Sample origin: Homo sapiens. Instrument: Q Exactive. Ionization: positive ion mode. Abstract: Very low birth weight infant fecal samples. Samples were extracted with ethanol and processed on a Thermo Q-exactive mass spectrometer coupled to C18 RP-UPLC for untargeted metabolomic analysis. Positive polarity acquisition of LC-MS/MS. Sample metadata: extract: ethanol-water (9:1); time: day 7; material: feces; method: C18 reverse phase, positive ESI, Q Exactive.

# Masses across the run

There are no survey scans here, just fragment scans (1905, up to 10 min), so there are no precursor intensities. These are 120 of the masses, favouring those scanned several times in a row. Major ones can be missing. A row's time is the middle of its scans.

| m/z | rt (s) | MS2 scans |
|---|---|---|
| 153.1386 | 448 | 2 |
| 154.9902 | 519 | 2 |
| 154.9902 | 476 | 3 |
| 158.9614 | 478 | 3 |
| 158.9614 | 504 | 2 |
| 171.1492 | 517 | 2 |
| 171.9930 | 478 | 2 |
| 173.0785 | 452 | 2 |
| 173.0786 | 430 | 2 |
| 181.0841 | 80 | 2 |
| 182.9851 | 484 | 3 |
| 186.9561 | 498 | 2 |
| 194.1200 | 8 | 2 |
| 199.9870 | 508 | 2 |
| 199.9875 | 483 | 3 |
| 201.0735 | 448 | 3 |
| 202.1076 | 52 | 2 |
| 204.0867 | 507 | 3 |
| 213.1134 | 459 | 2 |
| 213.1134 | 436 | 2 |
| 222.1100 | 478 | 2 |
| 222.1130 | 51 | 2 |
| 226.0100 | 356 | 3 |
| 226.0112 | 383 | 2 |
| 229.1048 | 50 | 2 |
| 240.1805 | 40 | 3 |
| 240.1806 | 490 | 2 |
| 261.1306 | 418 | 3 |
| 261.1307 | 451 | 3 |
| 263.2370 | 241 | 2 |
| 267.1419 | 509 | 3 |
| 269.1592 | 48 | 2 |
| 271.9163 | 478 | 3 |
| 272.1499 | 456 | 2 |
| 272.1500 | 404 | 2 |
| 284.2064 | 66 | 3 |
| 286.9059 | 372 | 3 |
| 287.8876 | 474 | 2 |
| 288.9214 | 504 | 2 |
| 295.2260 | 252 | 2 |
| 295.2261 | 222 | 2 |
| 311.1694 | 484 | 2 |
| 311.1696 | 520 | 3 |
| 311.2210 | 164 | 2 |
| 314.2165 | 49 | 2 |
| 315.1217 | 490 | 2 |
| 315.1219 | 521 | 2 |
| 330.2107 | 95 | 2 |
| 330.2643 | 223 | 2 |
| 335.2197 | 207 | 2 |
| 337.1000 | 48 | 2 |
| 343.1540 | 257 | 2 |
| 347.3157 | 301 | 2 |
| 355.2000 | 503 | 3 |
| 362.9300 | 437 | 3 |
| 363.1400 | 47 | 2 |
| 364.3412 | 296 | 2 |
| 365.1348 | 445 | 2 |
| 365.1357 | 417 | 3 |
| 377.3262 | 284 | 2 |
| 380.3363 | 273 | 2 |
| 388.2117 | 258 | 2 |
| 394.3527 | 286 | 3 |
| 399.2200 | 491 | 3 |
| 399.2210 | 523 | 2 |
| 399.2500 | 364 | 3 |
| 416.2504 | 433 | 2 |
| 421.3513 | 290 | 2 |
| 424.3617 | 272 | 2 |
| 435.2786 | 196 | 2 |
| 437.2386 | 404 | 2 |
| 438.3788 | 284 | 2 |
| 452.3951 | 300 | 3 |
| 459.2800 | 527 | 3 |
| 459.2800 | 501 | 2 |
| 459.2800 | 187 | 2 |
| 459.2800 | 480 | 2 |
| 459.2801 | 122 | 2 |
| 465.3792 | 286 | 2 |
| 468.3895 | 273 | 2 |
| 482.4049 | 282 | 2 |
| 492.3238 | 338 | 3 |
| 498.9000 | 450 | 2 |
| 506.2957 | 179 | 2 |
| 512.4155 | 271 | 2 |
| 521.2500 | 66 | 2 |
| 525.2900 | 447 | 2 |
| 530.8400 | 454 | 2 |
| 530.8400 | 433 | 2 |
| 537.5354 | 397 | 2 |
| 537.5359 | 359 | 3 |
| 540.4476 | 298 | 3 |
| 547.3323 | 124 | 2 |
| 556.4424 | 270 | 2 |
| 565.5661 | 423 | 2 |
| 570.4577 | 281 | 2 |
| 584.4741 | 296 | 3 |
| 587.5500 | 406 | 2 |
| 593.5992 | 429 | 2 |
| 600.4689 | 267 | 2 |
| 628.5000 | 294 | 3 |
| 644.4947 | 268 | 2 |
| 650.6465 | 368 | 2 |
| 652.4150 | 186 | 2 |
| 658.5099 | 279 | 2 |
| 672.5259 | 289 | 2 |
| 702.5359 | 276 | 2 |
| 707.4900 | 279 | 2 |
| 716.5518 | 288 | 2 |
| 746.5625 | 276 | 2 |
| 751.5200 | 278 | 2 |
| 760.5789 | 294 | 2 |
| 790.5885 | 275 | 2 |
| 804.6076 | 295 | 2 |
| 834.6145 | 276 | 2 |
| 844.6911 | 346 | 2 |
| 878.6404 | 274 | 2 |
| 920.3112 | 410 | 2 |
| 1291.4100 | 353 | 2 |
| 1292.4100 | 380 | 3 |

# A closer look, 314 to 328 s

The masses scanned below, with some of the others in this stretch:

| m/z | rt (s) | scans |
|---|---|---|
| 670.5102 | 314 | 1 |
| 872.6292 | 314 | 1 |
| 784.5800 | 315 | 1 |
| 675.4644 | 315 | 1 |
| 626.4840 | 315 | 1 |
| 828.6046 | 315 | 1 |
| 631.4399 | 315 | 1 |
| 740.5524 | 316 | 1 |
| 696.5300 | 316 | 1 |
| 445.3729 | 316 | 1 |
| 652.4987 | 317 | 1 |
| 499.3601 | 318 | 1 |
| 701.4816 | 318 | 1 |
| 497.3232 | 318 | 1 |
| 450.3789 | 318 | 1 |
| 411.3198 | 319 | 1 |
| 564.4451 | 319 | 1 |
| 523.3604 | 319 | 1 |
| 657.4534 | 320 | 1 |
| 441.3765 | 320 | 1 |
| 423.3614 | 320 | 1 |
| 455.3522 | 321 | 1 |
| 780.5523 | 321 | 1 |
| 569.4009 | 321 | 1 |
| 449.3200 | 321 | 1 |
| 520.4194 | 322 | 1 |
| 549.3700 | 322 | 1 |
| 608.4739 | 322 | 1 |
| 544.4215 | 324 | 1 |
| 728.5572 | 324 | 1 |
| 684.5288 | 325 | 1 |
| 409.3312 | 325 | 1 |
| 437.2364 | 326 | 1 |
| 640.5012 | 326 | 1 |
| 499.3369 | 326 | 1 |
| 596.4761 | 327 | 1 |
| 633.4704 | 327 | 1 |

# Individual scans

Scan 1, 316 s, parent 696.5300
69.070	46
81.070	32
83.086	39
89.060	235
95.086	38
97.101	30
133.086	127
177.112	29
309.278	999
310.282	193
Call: [M+NH4]+ of C36H70O11; a weak lead is CCCCCCCCC=CCCCCCCCC(=O)OCCOCCOCCOCCOCCOCCOCCOCCOCCO or something close to it.
Peak assignments:
309.278 = C20H37O2+
89.060 = C4H9O2+
69.070 = C5H9+

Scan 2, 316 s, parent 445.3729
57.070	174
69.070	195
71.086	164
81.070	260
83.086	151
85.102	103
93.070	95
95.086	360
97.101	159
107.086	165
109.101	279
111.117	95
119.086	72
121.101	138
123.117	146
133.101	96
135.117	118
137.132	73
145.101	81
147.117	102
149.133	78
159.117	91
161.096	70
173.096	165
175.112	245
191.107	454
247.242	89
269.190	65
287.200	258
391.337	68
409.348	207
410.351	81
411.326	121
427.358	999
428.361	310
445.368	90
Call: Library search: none. Formula: undetermined. Fragments with one fitting formula: 159.117 C12H15+, 149.133 C11H17+, 147.117 C11H15+, 145.101 C11H13+, 137.132 C10H17+, 135.117 C10H15+, 123.117 C9H15+, 121.101 C9H13+, 119.086 C9H11+, 111.117 C8H15+, 109.101 C8H13+, 107.086 C8H11+, 97.101 C7H13+, 95.086 C7H11+, 93.070 C7H9+, 85.102 C6H13+, 83.086 C6H11+, 81.070 C6H9+, 71.086 C5H11+, 69.070 C5H9+, 57.070 C4H9+.

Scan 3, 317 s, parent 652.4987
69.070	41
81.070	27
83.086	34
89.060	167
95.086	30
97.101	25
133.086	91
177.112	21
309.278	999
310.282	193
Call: [M+NH4]+ of C34H66O10; a weak lead is CCCCCCCCC=CCCCCCCCC(=O)OCCOCCOCCOCCOCCOCCOCCOCCO or something close to it.
Peak assignments:
309.278 = C20H37O2+
69.070 = C5H9+

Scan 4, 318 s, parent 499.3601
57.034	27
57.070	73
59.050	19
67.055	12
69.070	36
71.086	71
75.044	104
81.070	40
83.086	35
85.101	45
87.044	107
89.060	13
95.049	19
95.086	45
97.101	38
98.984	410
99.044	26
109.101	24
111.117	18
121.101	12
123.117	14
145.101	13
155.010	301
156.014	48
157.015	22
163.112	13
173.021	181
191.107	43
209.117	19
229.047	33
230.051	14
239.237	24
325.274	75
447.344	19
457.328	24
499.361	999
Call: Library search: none. Candidate ion formulas, none certain: C26H52NaO7+ 0.17. Fragments with one fitting formula: 109.101 C8H13+, 97.101 C7H13+, 95.086 C7H11+, 87.044 C4H7O2+, 85.101 C6H13+, 83.086 C6H11+, 81.070 C6H9+, 75.044 C3H7O2+, 71.086 C5H11+, 69.070 C5H9+, 57.070 C4H9+, 57.034 C3H5O+.

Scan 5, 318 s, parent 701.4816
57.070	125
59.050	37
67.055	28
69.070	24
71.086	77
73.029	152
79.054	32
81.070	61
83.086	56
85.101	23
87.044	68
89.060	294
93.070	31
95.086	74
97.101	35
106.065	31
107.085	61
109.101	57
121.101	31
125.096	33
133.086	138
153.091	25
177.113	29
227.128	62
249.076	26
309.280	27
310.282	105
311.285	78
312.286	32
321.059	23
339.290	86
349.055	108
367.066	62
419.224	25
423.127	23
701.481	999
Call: Elutes with scan 1, and together they fit one molecule, C36H70O11, as [M+NH4]+ there and [M+Na]+ here. [M+Na]+ of C36H70O11; a weak lead is CCCCCCCCC=CCCCCCCCC(=O)OCCOCCOCCOCCOCCOCCOCCOCCOCCO or something close to it. Another ion of the same compound would help confirm this.
Peak assignments:
701.481 = precursor
419.224 = C18H36NaO9+
339.290 = C21H39O3+
309.280 = C20H37O2+
249.076 = C13H13O5+
227.128 = C12H19O4+
177.113 = C8H17O4+
153.091 = C9H13O2+
125.096 = C8H13O+
121.101 = C9H13+
109.101 = C8H13+
107.085 = C8H11+
97.101 = C7H13+
95.086 = C7H11+
93.070 = C7H9+
89.060 = C4H9O2+
87.044 = C4H7O2+
85.101 = C6H13+
83.086 = C6H11+
81.070 = C6H9+
79.054 = C6H7+
73.029 = C3H5O2+
71.086 = C5H11+
69.070 = C5H9+
67.055 = C5H7+
59.050 = C3H7O+
57.070 = C4H9+

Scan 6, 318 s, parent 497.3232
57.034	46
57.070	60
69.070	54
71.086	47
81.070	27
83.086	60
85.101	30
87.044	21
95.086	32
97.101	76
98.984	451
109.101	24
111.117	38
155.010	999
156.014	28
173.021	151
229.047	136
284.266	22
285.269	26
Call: [M+H]+ of LPG O-18:1, C24H49O8P.
Peak assignments:
229.047 = C6H14O7P+
173.021 = C3H10O6P+
155.010 = C3H8O5P+
98.984 = H4O4P+
97.101 = C7H13+
83.086 = C6H11+
71.086 = C5H11+
69.070 = C5H9+
57.070 = C4H9+
57.034 = C3H5O+

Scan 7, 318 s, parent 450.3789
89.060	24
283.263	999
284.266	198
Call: The ion is C24H52NO6+. Some main peaks are unassigned, so the spectrum may be mixed.

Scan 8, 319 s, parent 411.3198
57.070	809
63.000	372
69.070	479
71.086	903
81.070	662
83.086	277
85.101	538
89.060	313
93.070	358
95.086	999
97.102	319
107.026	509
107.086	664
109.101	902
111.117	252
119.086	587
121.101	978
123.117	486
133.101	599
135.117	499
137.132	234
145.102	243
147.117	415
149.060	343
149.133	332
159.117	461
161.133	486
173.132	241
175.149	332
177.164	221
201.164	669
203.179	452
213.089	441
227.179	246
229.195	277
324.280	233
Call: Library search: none. Candidate ion formulas, none certain: C23H43N2O4+ 0.19. Fragments with one fitting formula: 173.132 C13H17+, 161.133 C12H17+, 159.117 C12H15+, 149.133 C11H17+, 147.117 C11H15+, 145.102 C11H13+, 137.132 C10H17+, 135.117 C10H15+, 123.117 C9H15+, 121.101 C9H13+, 119.086 C9H11+, 111.117 C8H15+, 109.101 C8H13+, 107.086 C8H11+, 97.102 C7H13+, 95.086 C7H11+, 93.070 C7H9+, 89.060 C4H9O2+, 85.101 C6H13+, 83.086 C6H11+, 81.070 C6H9+, 71.086 C5H11+, 69.070 C5H9+, 57.070 C4H9+. Often a marker: 89.060 (polyethylene glycol unit); isomers are possible.

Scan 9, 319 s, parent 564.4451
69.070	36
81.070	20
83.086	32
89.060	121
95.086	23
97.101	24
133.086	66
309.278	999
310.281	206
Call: [M+NH4]+ of C30H58O8; a weak lead is CCCCCCCCC=CCCCCCCCC(=O)OCCOCCOCCOCCOCCOCCO or something close to it.
Peak assignments:
309.278 = C20H37O2+

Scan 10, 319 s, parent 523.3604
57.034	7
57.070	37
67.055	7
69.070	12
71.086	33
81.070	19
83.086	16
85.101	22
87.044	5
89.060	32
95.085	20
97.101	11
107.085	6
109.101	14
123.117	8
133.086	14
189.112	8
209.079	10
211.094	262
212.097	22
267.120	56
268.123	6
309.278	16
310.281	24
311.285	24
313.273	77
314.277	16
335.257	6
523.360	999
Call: Best ion formula, uncertain: C28H52NaO7+.
Peak assignments:
523.360 = precursor
313.273 = C19H37O3+
267.120 = C12H20NaO5+
211.094 = C9H16NaO4+
109.101 = C8H13+
97.101 = C7H13+
95.085 = C7H11+
85.101 = C6H13+
83.086 = C6H11+
81.070 = C6H9+
71.086 = C5H11+
69.070 = C5H9+
57.070 = C4H9+

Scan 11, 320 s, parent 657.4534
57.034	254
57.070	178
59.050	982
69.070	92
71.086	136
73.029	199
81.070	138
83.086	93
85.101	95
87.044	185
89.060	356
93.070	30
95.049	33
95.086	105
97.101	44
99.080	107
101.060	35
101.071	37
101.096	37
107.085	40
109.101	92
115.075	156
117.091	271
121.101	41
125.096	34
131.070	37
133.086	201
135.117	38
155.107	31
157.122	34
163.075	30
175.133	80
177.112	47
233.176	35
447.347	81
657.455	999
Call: Elutes with scan 3, and together they fit one molecule, C34H66O10, as [M+NH4]+ there and [M+Na]+ here. From this scan alone: Best ion formula, uncertain: C36H65O10+. Another ion of the same compound would help confirm this.
Peak assignments:
657.455 = precursor
447.347 = C28H47O4+
175.133 = C9H19O3+
121.101 = C9H13+
117.091 = C6H13O2+
115.075 = C6H11O2+
109.101 = C8H13+
107.085 = C8H11+
99.080 = C6H11O+
97.101 = C7H13+
95.086 = C7H11+
87.044 = C4H7O2+
85.101 = C6H13+
83.086 = C6H11+
81.070 = C6H9+
73.029 = C3H5O2+
71.086 = C5H11+
69.070 = C5H9+
59.050 = C3H7O+
57.070 = C4H9+
57.034 = C3H5O+

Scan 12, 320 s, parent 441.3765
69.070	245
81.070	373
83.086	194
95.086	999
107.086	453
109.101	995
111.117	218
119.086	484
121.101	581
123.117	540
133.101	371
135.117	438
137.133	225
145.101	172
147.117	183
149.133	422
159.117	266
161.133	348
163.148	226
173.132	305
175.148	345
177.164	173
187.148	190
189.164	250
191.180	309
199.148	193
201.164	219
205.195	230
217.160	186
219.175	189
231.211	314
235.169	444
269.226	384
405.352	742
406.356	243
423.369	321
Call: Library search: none. Formula: undetermined. Fragments with one fitting formula: 173.132 C13H17+, 163.148 C12H19+, 161.133 C12H17+, 159.117 C12H15+, 149.133 C11H17+, 147.117 C11H15+, 145.101 C11H13+, 137.133 C10H17+, 135.117 C10H15+, 123.117 C9H15+, 121.101 C9H13+, 119.086 C9H11+, 111.117 C8H15+, 109.101 C8H13+, 107.086 C8H11+, 95.086 C7H11+, 83.086 C6H11+, 81.070 C6H9+, 69.070 C5H9+.

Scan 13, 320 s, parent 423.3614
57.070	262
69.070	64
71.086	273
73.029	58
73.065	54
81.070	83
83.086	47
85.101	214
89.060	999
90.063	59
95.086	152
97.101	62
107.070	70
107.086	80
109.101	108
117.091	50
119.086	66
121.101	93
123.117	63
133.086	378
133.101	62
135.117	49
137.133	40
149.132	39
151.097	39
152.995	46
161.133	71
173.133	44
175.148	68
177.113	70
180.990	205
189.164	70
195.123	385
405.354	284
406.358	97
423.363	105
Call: Best ion formula, uncertain: C30H47O+. Another ion of the same compound would help confirm this. Some main peaks are unassigned, so the spectrum may be mixed.

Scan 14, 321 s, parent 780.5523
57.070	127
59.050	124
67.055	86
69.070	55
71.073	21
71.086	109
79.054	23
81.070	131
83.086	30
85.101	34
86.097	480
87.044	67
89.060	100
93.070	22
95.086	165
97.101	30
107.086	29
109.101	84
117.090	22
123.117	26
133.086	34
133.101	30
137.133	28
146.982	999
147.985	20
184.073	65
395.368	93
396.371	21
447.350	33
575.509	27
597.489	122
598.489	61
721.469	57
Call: Likely formula C42H80NO8P ([M+Na]+, ion C42H80NNaO8P+).
Peak assignments:
395.368 = C29H47+
146.982 = C2H5NaO4P+
109.101 = C8H13+
95.086 = C7H11+
87.044 = C4H7O2+
86.097 = C5H12N+
81.070 = C6H9+
71.086 = C5H11+
69.070 = C5H9+
67.055 = C5H7+
59.050 = C3H7O+
57.070 = C4H9+

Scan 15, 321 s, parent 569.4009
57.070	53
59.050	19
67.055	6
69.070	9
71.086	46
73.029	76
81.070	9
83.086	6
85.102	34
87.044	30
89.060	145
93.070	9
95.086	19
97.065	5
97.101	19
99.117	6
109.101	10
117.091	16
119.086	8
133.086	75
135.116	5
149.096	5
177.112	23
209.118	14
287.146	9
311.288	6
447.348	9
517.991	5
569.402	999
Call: Comes out with scan 9, and together they fit one molecule, C30H58O8, as [M+NH4]+ there and [M+Na]+ here. [M+Na]+ of C30H58O8; a weak lead is CCCCCCCCC=CCCCCCCCC(=O)OCCOCCOCCOCCOCCOCCO or something close to it. Another ion of the same compound would help confirm this.
Peak assignments:
569.402 = precursor
447.348 = C28H47O4+
287.146 = C12H24NaO6+
209.118 = C12H17O3+
119.086 = C9H11+
117.091 = C6H13O2+
109.101 = C8H13+
99.117 = C7H15+
97.101 = C7H13+
95.086 = C7H11+
93.070 = C7H9+
87.044 = C4H7O2+
85.102 = C6H13+
83.086 = C6H11+
81.070 = C6H9+
73.029 = C3H5O2+
71.086 = C5H11+
69.070 = C5H9+
59.050 = C3H7O+
57.070 = C4H9+

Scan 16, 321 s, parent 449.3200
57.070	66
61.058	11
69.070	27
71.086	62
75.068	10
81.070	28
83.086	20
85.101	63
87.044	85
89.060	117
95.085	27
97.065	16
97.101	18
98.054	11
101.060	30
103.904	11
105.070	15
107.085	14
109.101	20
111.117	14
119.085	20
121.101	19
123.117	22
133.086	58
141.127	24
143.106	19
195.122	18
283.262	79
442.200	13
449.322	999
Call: Best ion formula, uncertain: C25H46NaO5+.
Peak assignments:
449.322 = precursor
283.262 = C18H35O2+ loss of C7H11NaO3
195.122 = C8H19O5+
143.106 = C8H15O2+
141.127 = C9H17O+
123.117 = C9H15+
121.101 = C9H13+
119.085 = C9H11+
111.117 = C8H15+
109.101 = C8H13+
107.085 = C8H11+
105.070 = C8H9+
101.060 = C5H9O2+
97.101 = C7H13+
97.065 = C6H9O+
95.085 = C7H11+
87.044 = C4H7O2+
85.101 = C6H13+
83.086 = C6H11+
81.070 = C6H9+
71.086 = C5H11+
69.070 = C5H9+
57.070 = C4H9+

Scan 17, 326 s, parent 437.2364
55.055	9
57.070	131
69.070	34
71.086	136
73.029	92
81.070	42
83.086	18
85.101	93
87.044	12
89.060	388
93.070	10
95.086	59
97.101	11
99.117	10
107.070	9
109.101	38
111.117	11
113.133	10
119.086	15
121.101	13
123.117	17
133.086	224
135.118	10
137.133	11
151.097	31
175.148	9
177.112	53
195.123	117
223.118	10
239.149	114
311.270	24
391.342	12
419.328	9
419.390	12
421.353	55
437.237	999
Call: [M+Na]+ of C18H38O10, probably Nonaethylene glycol, OCCOCCOCCOCCOCCOCCOCCOCCOCCO. Class: Organooxygen compounds. Another ion of the same compound would help confirm this.
Peak assignments:
437.237 = precursor
239.149 = C10H23O6+ loss of C8H15NaO4
195.123 = C8H19O5+
177.112 = C8H17O4+
151.097 = C6H15O4+
123.117 = C9H15+
109.101 = C8H13+
95.086 = C7H11+
89.060 = C4H9O2+
85.101 = C6H13+
83.086 = C6H11+
81.070 = C6H9+
73.029 = C3H5O2+
71.086 = C5H11+
69.070 = C5H9+
57.070 = C4H9+

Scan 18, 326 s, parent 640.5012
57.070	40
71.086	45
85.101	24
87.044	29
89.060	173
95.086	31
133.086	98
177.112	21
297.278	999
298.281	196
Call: Likely formula C33H66O10 ([M+NH4]+, ion C33H70NO10+).
Peak assignments:
297.278 = C19H37O2+
89.060 = C4H9O2+
71.086 = C5H11+
57.070 = C4H9+
Ranked candidates for C33H66O10 [M+NH4]+:
0.19 CCCCCCCCCCCCCCCCC(=O)OCCOCCOCCOCCOCCOCCOCCOCCO (in silico)
0.81 other

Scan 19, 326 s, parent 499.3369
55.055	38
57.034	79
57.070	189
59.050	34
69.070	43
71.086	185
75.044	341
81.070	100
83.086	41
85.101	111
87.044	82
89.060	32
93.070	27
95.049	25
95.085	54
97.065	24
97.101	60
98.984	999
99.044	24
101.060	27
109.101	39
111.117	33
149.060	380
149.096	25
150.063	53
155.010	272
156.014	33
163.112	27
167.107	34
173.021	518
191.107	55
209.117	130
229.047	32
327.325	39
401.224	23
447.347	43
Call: Tentatively the lipid LPG O-18:0 (C24H51O8P, [M+H]+).
Peak assignments:
209.117 = C12H17O3+
191.107 = C12H15O2+
173.021 = C3H10O6P+
155.010 = C3H8O5P+
149.060 = C9H9O2+
98.984 = H4O4P+
97.101 = C7H13+
95.085 = C7H11+
87.044 = C4H7O2+
85.101 = C6H13+
83.086 = C6H11+
81.070 = C6H9+
75.044 = C3H7O2+
71.086 = C5H11+
69.070 = C5H9+
57.070 = C4H9+
57.034 = C3H5O+

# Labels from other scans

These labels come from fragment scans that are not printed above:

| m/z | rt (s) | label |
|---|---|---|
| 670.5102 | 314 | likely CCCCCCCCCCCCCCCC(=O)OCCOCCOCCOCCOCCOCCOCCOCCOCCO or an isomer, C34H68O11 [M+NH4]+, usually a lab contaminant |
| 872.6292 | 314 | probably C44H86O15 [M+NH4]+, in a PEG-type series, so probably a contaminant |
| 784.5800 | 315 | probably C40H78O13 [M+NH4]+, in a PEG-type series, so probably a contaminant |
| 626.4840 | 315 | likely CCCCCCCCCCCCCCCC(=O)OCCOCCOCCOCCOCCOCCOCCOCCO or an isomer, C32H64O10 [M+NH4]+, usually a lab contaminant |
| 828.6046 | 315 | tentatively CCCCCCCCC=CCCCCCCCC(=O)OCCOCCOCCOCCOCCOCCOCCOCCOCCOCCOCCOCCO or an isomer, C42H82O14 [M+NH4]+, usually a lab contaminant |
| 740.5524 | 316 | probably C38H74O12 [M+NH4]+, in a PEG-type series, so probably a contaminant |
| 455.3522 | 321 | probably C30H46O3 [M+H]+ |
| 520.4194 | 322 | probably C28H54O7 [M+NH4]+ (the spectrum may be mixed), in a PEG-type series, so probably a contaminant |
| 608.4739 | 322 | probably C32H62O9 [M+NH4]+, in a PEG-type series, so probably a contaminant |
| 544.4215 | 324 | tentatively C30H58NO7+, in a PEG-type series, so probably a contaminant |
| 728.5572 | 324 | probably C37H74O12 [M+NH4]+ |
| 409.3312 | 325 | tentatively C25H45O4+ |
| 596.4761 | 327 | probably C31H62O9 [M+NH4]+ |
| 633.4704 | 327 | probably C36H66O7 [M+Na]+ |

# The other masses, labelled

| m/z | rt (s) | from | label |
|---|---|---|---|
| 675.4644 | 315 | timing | probably [M+Na]+ of the molecule that gives 670.5102 (C34H68O11), usually a lab contaminant |
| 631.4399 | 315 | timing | probably [M+Na]+ of the molecule that gives 626.4840 (C32H64O10), usually a lab contaminant |
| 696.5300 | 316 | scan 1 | tentatively CCCCCCCCC=CCCCCCCCC(=O)OCCOCCOCCOCCOCCOCCOCCOCCOCCO or an isomer, C36H70O11 [M+NH4]+, usually a lab contaminant |
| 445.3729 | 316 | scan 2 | not assigned |
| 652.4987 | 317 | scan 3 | tentatively CCCCCCCCC=CCCCCCCCC(=O)OCCOCCOCCOCCOCCOCCOCCOCCO or an isomer, C34H66O10 [M+NH4]+, usually a lab contaminant |
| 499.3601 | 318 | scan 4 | not assigned |
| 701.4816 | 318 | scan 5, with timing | probably [M+Na]+ of the molecule that gives 696.5300 (C36H70O11), usually a lab contaminant |
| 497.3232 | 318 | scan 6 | LPG O-18:1, C24H49O8P [M+H]+ |
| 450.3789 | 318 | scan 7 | probably C24H52NO6+ (the spectrum may be mixed) |
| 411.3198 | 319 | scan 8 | not assigned |
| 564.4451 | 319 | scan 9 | tentatively CCCCCCCCC=CCCCCCCCC(=O)OCCOCCOCCOCCOCCOCCO or an isomer, C30H58O8 [M+NH4]+, usually a lab contaminant |
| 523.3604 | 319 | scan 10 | tentatively C28H52NaO7+ |
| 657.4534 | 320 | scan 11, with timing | tentatively C36H65O10+, though it may just be [M+Na]+ of the molecule that gives 652.4987 (C34H66O10), usually a lab contaminant |
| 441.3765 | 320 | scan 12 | not assigned |
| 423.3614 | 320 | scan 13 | tentatively C30H47O+ (the spectrum may be mixed) |
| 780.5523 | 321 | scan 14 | probably C42H80NO8P [M+Na]+ |
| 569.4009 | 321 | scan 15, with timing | probably [M+Na]+ of the molecule that gives 564.4451 (tentatively CCCCCCCCC=CCCCCCCCC(=O)OCCOCCOCCOCCOCCOCCO or an isomer), usually a lab contaminant |
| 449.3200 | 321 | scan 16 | tentatively C25H46NaO5+ |
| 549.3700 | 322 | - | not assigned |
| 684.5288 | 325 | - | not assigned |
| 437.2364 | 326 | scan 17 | likely Nonaethylene glycol, C18H38O10 [M+Na]+, usually a lab contaminant |
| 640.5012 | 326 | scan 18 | probably C33H66O10 [M+NH4]+ |
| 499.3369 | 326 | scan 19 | tentatively LPG O-18:0, C24H51O8P [M+H]+ |

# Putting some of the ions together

- At 314 s, 2 masses probably come from one molecule, likely CCCCCCCCCCCCCCCC(=O)OCCOCCOCCOCCOCCOCCOCCOCCOCCO or an isomer (C34H68O11), usually a lab contaminant: 670.5102 [M+NH4]+ and 675.4644 [M+Na]+.
- At 315 s, 2 masses probably come from one molecule, likely CCCCCCCCCCCCCCCC(=O)OCCOCCOCCOCCOCCOCCOCCOCCO or an isomer (C32H64O10), usually a lab contaminant: 626.4840 [M+NH4]+ and 631.4399 [M+Na]+.
- At 316 s, 2 masses probably come from one molecule, tentatively CCCCCCCCC=CCCCCCCCC(=O)OCCOCCOCCOCCOCCOCCOCCOCCOCCO or an isomer (C36H70O11), usually a lab contaminant: 696.5300 [M+NH4]+ and 701.4816 [M+Na]+.
- At 319 s, 2 masses probably come from one molecule, tentatively CCCCCCCCC=CCCCCCCCC(=O)OCCOCCOCCOCCOCCOCCO or an isomer (C30H58O8), usually a lab contaminant: 564.4451 [M+NH4]+ and 569.4009 [M+Na]+.